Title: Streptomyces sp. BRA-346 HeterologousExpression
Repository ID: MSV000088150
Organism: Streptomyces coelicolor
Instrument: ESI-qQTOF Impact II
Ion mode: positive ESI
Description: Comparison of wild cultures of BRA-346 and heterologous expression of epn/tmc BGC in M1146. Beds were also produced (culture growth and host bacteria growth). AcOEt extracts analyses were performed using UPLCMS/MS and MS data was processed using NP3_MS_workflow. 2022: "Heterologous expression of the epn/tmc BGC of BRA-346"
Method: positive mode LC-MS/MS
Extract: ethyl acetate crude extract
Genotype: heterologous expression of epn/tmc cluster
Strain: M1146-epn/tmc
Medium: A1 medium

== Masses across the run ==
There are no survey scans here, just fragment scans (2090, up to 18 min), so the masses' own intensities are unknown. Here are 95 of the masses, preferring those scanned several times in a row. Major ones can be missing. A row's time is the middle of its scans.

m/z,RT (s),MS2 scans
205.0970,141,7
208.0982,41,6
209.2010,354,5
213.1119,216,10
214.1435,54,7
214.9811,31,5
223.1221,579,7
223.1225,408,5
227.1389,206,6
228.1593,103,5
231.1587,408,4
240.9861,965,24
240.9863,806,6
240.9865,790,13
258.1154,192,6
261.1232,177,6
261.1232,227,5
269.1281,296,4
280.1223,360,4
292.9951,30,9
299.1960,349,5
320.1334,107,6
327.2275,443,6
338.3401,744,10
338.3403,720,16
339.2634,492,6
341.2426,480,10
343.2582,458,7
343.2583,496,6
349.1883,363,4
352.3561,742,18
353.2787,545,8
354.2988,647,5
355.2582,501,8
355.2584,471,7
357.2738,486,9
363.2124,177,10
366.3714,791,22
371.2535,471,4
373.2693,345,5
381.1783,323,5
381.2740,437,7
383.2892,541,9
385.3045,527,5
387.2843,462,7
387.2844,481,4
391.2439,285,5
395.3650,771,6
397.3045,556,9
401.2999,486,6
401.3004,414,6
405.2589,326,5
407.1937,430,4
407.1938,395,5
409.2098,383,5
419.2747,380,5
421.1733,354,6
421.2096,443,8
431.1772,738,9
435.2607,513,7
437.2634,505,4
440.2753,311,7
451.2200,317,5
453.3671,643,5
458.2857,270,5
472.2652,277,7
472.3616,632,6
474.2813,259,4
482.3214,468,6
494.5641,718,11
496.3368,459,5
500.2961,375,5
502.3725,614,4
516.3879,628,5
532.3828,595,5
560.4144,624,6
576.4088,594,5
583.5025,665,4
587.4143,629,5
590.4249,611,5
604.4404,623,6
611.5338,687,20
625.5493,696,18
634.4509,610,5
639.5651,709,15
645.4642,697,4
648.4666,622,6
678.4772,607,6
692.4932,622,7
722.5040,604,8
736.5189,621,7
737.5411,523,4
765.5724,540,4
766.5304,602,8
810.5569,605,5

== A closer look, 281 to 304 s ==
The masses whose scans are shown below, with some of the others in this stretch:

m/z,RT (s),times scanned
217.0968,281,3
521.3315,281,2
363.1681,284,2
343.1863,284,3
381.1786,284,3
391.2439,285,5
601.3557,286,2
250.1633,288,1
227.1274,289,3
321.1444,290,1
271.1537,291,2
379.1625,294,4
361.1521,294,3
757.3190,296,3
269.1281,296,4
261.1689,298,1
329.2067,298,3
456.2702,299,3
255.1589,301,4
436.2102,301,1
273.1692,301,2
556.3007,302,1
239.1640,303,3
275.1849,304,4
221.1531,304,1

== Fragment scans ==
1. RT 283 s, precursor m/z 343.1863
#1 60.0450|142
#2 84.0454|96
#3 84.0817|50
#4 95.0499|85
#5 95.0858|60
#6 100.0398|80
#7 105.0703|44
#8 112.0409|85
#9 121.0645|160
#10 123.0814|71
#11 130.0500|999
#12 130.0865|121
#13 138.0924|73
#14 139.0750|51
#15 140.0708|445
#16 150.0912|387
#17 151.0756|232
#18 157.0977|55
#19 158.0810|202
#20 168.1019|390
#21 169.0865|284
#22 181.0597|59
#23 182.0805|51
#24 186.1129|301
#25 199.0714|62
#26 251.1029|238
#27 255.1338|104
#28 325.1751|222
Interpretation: Tentatively TMC-86A, C=C(C)CC(NC(=O)C(CO)NC(=O)CCC)C(=O)C1(CO)CO1 or a related isomer (C16H26N2O6, [M+H]+). Estimated probability 0.51.
Ranked candidates for C16H26N2O6 [M+H]+:
  TMC-86A, C=C(C)CC(NC(=O)C(CO)NC(=O)CCC)C(=O)C1(CO)CO1 (26%)
  C=C(C)CC(NC(=O)C(CO)NC(=O)CCC)C(=O)C1OC1CO (14%)
  other (60%)
Peak assignments:
  60.0450 = C2H6NO+
  84.0454 = C4H6NO+
  84.0817 = C5H10N+
  95.0499 = C6H7O+
  95.0858 = C7H11+
  100.0398 = C4H6NO2+
  105.0703 = C8H9+
  121.0645 = C8H9O+
  123.0814 = C8H11O+
  130.0500 = C5H8NO3+
  130.0865 = C6H12NO2+
  138.0924 = C8H12NO+
  139.0750 = C8H11O2+
  140.0708 = C7H10NO2+
  150.0912 = C9H12NO+
  151.0756 = C9H11O2+
  157.0977 = C7H13N2O2+
  158.0810 = C7H12NO3+
  168.1019 = C9H14NO2+
  169.0865 = C9H13O3+
  181.0597 = C8H9N2O3+
  182.0805 = C9H12NO3+
  186.1129 = C9H16NO3+
  199.0714 = C8H11N2O4+
  255.1338 = C12H19N2O4+
  325.1751 = C16H25N2O5+

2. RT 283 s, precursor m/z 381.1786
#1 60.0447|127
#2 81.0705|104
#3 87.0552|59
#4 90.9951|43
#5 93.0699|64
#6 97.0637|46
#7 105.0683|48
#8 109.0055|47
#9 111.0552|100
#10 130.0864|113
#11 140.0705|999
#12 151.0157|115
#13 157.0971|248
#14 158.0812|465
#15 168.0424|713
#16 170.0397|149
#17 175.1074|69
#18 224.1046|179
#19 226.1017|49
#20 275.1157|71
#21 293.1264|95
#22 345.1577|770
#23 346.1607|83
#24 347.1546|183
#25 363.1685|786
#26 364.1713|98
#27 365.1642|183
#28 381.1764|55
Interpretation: Tentative formulas, best first: C14H29N4O6S+, score 0.15. Neutral losses: H2O to 363.1685, 2 H2O to 345.1577. Fragments with one fitting formula: 111.0552 C5H7N2O+, 93.0699 C7H9+, 87.0552 C3H7N2O+, 81.0705 C6H9+, 60.0447 C2H6NO+.

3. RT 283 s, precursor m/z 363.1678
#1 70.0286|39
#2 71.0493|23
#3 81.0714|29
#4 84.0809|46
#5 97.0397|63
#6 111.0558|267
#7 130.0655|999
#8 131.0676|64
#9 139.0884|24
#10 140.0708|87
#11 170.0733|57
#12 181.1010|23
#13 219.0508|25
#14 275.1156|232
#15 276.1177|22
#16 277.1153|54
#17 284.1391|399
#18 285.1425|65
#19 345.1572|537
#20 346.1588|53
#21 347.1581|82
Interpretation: Tentative formulas, best first: C17H23N4O5+, score 0.13. Neutral losses: H2O to 345.1572. Fragments with one fitting formula: 130.0655 C9H8N+, 111.0558 C5H7N2O+, 97.0397 C4H5N2O+. Often a marker: 130.0655 (indole methylene); isomers are possible.

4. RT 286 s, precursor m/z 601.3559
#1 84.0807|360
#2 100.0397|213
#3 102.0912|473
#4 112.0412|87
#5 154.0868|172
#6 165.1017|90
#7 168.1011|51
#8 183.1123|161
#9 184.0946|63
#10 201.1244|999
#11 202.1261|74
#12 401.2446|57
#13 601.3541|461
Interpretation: deferrioxamine E, C27H48N6O9, [M+H]+, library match (level 2). SMILES O=C1CCC(=O)N(O)CCCCCNC(=O)CCC(=O)N(O)CCCCCNC(=O)CCC(=O)N(O)CCCCCN1.
Peak assignments:
  84.0807 = C5H10N+
  100.0397 = C4H6NO2+
  102.0912 = C5H12NO+
  154.0868 = C8H12NO2+
  165.1017 = C9H13N2O+
  168.1011 = C9H14NO2+
  183.1123 = C9H15N2O2+
  201.1244 = C9H17N2O3+
  601.3541 = C27H49N6O9+ precursor

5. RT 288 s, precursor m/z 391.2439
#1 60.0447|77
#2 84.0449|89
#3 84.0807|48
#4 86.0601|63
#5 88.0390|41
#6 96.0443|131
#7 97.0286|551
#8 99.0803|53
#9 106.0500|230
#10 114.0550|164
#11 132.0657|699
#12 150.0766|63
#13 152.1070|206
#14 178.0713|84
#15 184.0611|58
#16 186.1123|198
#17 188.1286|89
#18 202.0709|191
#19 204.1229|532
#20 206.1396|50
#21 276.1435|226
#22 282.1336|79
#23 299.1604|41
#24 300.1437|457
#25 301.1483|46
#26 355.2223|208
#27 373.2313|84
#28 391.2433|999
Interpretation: Tentative formulas, best first: C18H35N2O7+, score 0.56. If right, neutral C18H34N2O7, [M+H]+. If C18H35N2O7+: assigned ions: 373.2313 C18H33N2O6+, 355.2223 C18H31N2O5+, 276.1435 C12H22NO6+, 206.1396 C9H20NO4+, 204.1229 C9H18NO4+, 202.0709 C8H12NO5+, 188.1286 C9H18NO3+, 186.1123 C9H16NO3+, 184.0611 C8H10NO4+, 178.0713 C6H12NO5+, 152.1070 C9H14NO+, 150.0766 C5H12NO4+, 132.0657 C5H10NO3+, 114.0550 C5H8NO2+, 106.0500 C3H8NO3+, 99.0803 C6H11O+, 97.0286 C5H5O2+, 96.0443 C5H6NO+, 88.0390 C3H6NO2+, 86.0601 C4H8NO+, 84.0807 C5H10N+, 84.0449 C4H6NO+, 60.0447 C2H6NO+. Neutral losses: H2O to 373.2313, 2 H2O to 355.2223.

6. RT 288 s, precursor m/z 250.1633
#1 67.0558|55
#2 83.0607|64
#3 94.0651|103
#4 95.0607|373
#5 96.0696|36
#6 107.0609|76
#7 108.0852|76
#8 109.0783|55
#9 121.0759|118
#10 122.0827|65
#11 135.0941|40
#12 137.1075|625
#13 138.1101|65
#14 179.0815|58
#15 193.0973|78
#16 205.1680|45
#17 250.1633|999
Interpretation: Tentative formulas, best first: C12H20N5O+, score 0.10. Fragments with one fitting formula: 137.1075 C8H13N2+, 95.0607 C5H7N2+, 94.0651 C6H8N+, 83.0607 C4H7N2+.

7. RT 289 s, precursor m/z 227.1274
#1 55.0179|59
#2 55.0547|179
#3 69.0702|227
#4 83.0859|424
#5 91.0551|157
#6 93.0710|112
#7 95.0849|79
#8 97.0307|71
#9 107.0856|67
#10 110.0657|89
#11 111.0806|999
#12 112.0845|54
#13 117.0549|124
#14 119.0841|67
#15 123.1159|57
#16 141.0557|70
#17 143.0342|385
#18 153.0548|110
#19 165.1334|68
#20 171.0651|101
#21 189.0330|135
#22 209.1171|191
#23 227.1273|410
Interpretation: Ion formula C12H19O4+; adduct and structure open. Estimated probability 1.00.
Peak assignments:
  55.0179 = C3H3O+
  55.0547 = C4H7+
  69.0702 = C5H9+
  83.0859 = C6H11+
  91.0551 = C7H7+
  93.0710 = C7H9+
  95.0849 = C7H11+
  107.0856 = C8H11+
  111.0806 = C7H11O+
  117.0549 = C5H9O3+
  119.0841 = C9H11+
  123.1159 = C9H15+
  141.0557 = C7H9O3+
  143.0342 = C6H7O4+
  153.0548 = C8H9O3+
  171.0651 = C8H11O4+
  209.1171 = C12H17O3+
  227.1273 = C12H19O4+ precursor

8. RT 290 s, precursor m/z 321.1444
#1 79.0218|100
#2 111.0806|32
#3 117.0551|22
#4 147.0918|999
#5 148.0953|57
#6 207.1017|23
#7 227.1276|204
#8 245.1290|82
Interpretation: Tentative formulas, best first: C16H21N2O5+, score 0.57. If right, neutral C16H20N2O5, [M+H]+. If C16H21N2O5+: peaks explained: 245.1290 C14H17N2O2+, 227.1276 C12H19O4+, 147.0918 C9H11N2+.

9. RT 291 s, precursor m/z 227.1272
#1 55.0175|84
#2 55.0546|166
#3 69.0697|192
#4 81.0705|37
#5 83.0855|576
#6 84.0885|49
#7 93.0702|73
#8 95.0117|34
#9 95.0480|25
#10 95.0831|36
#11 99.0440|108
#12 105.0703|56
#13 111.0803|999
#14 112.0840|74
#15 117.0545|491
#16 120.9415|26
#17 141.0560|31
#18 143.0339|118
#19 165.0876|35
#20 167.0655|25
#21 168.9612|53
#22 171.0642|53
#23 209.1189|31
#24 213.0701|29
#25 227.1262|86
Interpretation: Ion formula C12H19O4+; adduct and structure open. Estimated probability 1.00.
Peak assignments:
  55.0175 = C3H3O+
  55.0546 = C4H7+
  69.0697 = C5H9+
  83.0855 = C6H11+
  93.0702 = C7H9+
  99.0440 = C5H7O2+
  105.0703 = C8H9+
  111.0803 = C7H11O+
  117.0545 = C5H9O3+
  143.0339 = C6H7O4+
  171.0642 = C8H11O4+
  227.1262 = C12H19O4+ precursor

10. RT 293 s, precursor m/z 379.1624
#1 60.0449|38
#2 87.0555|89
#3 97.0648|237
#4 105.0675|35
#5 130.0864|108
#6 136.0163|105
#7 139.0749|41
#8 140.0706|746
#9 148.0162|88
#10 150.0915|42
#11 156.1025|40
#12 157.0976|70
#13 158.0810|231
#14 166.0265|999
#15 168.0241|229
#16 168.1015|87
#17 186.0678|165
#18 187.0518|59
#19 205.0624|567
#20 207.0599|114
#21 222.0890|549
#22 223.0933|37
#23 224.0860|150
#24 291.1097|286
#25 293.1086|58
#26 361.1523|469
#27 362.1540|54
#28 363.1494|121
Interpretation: Tentative formulas, best first: C14H27N4O6S+, score 0.10. Neutral losses: H2O to 361.1523. Fragments with one fitting formula: 87.0555 C3H7N2O+.

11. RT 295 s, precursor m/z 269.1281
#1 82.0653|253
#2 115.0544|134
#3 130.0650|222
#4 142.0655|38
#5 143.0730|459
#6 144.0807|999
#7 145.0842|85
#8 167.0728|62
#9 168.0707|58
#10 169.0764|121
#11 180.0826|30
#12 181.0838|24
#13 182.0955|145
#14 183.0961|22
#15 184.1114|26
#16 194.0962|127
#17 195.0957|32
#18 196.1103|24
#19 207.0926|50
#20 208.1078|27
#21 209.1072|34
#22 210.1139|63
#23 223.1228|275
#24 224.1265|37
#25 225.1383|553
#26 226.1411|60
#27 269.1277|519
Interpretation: Ion C16H17N2O2+, likely [M+H]+ of C16H16N2O2; structure open. Estimated probability 0.87.
Peak assignments:
  82.0653 = C5H8N+
  115.0544 = C9H7+
  130.0650 = C9H8N+
  144.0807 = C10H10N+
  169.0764 = C11H9N2+
  182.0955 = C13H12N+
  194.0962 = C14H12N+
  207.0926 = C14H11N2+
  223.1228 = C15H15N2+
  225.1383 = C15H17N2+
  269.1277 = C16H17N2O2+ precursor

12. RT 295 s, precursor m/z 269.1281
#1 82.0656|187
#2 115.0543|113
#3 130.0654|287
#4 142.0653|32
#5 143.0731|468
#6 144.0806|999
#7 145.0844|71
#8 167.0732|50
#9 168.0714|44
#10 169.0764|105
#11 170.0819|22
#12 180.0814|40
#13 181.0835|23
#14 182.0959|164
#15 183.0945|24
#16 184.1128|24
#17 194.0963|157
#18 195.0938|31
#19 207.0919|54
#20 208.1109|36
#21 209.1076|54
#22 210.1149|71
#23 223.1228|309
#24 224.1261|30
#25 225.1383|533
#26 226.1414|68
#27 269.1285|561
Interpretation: Ion C16H17N2O2+, likely [M+H]+ of C16H16N2O2; structure open. Estimated probability 0.87.
Peak assignments:
  82.0656 = C5H8N+
  115.0543 = C9H7+
  130.0654 = C9H8N+
  144.0806 = C10H10N+
  169.0764 = C11H9N2+
  182.0959 = C13H12N+
  194.0963 = C14H12N+
  207.0919 = C14H11N2+
  209.1076 = C14H13N2+
  223.1228 = C15H15N2+
  225.1383 = C15H17N2+
  269.1285 = C16H17N2O2+ precursor

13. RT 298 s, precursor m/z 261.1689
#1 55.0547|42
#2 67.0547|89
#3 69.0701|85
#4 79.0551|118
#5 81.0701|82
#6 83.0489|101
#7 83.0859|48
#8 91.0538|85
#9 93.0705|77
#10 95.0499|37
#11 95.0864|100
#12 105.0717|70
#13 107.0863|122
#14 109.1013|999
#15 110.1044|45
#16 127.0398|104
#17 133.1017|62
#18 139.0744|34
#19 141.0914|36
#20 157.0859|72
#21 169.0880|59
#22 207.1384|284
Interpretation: Ion C13H25O5+, likely [M+H]+ of C13H24O5; structure open. Estimated probability 0.94.
Peak assignments:
  55.0547 = C4H7+
  67.0547 = C5H7+
  69.0701 = C5H9+
  79.0551 = C6H7+
  81.0701 = C6H9+
  83.0489 = C5H7O+
  83.0859 = C6H11+
  91.0538 = C7H7+
  93.0705 = C7H9+
  95.0864 = C7H11+
  107.0863 = C8H11+
  109.1013 = C8H13+
  127.0398 = C6H7O3+
  133.1017 = C10H13+
  157.0859 = C8H13O3+
  207.1384 = C13H19O2+

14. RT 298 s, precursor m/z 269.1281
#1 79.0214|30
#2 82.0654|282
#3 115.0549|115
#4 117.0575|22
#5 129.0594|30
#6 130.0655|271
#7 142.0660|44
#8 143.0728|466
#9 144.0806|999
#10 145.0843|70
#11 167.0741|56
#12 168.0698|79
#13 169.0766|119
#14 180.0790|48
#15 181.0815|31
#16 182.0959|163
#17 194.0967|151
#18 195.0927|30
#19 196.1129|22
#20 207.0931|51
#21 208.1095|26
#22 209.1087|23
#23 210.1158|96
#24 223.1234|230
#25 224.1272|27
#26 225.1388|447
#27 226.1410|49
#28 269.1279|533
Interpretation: Ion C16H17N2O2+, likely [M+H]+ of C16H16N2O2; structure open. Estimated probability 0.87.
Peak assignments:
  82.0654 = C5H8N+
  115.0549 = C9H7+
  130.0655 = C9H8N+
  142.0660 = C10H8N+
  144.0806 = C10H10N+
  169.0766 = C11H9N2+
  180.0790 = C13H10N+
  182.0959 = C13H12N+
  194.0967 = C14H12N+
  207.0931 = C14H11N2+
  223.1234 = C15H15N2+
  225.1388 = C15H17N2+
  269.1279 = C16H17N2O2+ precursor

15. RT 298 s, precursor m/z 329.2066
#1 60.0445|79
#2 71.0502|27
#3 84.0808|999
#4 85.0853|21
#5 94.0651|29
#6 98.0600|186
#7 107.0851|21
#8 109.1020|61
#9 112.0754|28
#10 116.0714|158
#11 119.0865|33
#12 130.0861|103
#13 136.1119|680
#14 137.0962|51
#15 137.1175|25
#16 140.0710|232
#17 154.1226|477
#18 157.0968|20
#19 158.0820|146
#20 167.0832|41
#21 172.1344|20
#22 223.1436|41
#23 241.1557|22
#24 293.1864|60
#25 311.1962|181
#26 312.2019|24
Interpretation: Ion C16H29N2O5+, likely [M+H]+ of C16H28N2O5; structure open. Estimated probability 0.87.
Peak assignments:
  60.0445 = C2H6NO+
  84.0808 = C5H10N+
  98.0600 = C5H8NO+
  109.1020 = C8H13+
  116.0714 = C5H10NO2+
  130.0861 = C6H12NO2+
  136.1119 = C9H14N+
  137.0962 = C9H13O+
  140.0710 = C7H10NO2+
  154.1226 = C9H16NO+
  158.0820 = C7H12NO3+
  223.1436 = C12H19N2O2+
  293.1864 = C16H25N2O3+
  311.1962 = C16H27N2O4+

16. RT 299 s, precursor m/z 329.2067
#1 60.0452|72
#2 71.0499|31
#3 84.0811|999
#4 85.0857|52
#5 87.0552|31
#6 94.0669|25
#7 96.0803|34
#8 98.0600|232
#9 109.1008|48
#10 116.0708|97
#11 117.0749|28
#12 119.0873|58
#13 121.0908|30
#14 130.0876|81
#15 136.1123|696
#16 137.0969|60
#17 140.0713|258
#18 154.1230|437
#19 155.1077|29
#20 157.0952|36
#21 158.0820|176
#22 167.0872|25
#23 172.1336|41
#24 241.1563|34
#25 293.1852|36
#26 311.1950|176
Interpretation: Ion C16H29N2O5+, likely [M+H]+ of C16H28N2O5; structure open. Estimated probability 0.87. Likely class: Carboxylic acids and derivatives.
Peak assignments:
  60.0452 = C2H6NO+
  84.0811 = C5H10N+
  98.0600 = C5H8NO+
  109.1008 = C8H13+
  116.0708 = C5H10NO2+
  130.0876 = C6H12NO2+
  136.1123 = C9H14N+
  137.0969 = C9H13O+
  140.0713 = C7H10NO2+
  154.1230 = C9H16NO+
  158.0820 = C7H12NO3+
  172.1336 = C9H18NO2+
  311.1950 = C16H27N2O4+

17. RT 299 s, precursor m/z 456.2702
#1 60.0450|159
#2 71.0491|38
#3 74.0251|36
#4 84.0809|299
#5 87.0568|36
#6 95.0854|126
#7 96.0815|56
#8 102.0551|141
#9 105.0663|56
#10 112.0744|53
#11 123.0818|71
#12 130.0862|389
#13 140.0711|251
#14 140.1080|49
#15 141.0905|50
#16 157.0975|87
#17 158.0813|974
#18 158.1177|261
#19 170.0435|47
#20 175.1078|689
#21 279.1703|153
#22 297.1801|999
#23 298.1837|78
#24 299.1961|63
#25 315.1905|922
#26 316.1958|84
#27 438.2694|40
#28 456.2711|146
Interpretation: Tentative formulas, best first: C22H38N3O7+, score 0.14. Fragments with one fitting formula: 123.0818 C8H11O+, 102.0551 C4H8NO2+, 96.0815 C6H10N+, 95.0854 C7H11+, 84.0809 C5H10N+, 60.0450 C2H6NO+. Often a marker: 84.0809 (lysine or pipecolate immonium); isomers are possible.

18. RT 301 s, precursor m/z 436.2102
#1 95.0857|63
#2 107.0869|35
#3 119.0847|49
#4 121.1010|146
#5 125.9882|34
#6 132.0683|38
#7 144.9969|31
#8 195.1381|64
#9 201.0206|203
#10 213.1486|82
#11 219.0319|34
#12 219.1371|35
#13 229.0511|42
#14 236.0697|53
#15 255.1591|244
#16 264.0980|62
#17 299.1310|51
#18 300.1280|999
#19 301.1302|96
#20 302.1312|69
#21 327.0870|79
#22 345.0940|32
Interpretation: Fragments with one fitting formula: 121.1010 C9H13+, 95.0857 C7H11+.

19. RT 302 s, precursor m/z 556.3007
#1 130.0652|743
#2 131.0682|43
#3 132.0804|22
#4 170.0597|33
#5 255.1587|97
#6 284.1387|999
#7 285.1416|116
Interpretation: Ion formula probably C30H42N3O7+. Estimated probability 0.78.
Peak assignments:
  130.0652 = C9H8N+
  255.1587 = C14H23O4+
  284.1387 = C16H18N3O2+

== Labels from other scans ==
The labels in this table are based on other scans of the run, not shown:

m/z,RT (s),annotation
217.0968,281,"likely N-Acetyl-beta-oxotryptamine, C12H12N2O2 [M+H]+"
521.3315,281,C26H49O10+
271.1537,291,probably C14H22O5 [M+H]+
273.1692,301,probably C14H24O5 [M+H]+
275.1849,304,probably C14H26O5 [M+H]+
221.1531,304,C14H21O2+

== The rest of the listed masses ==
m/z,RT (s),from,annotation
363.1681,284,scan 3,unknown
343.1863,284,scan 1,"tentatively TMC-86A or an isomer, C16H26N2O6 [M+H]+"
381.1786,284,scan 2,unknown
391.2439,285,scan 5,unknown
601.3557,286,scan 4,"putatively deferrioxamine E, C27H48N6O9 [M+H]+"
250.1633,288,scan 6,unknown
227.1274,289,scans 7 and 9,C12H19O4+
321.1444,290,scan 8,unknown
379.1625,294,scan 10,unknown
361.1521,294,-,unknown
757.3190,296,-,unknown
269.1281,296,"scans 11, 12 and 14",probably C16H16N2O2 [M+H]+
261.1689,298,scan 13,probably C13H24O5 [M+H]+
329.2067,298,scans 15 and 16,probably C16H28N2O5 [M+H]+
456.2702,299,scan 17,unknown
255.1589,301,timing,probably [M+H-H2O]+ of the molecule that gives 273.1692 (C14H24O5)
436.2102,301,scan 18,unknown
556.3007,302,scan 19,tentatively C30H42N3O7+
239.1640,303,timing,probably [M+H-2H2O]+ of the molecule that gives 275.1849 (C14H26O5)

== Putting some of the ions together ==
- At 301 s, 2 masses probably come from one molecule, C14H24O5: 273.1692 [M+H]+ and 255.1589 [M+H-H2O]+.
- At 304 s, 2 masses probably come from one molecule, C14H26O5: 275.1849 [M+H]+ and 239.1640 [M+H-2H2O]+.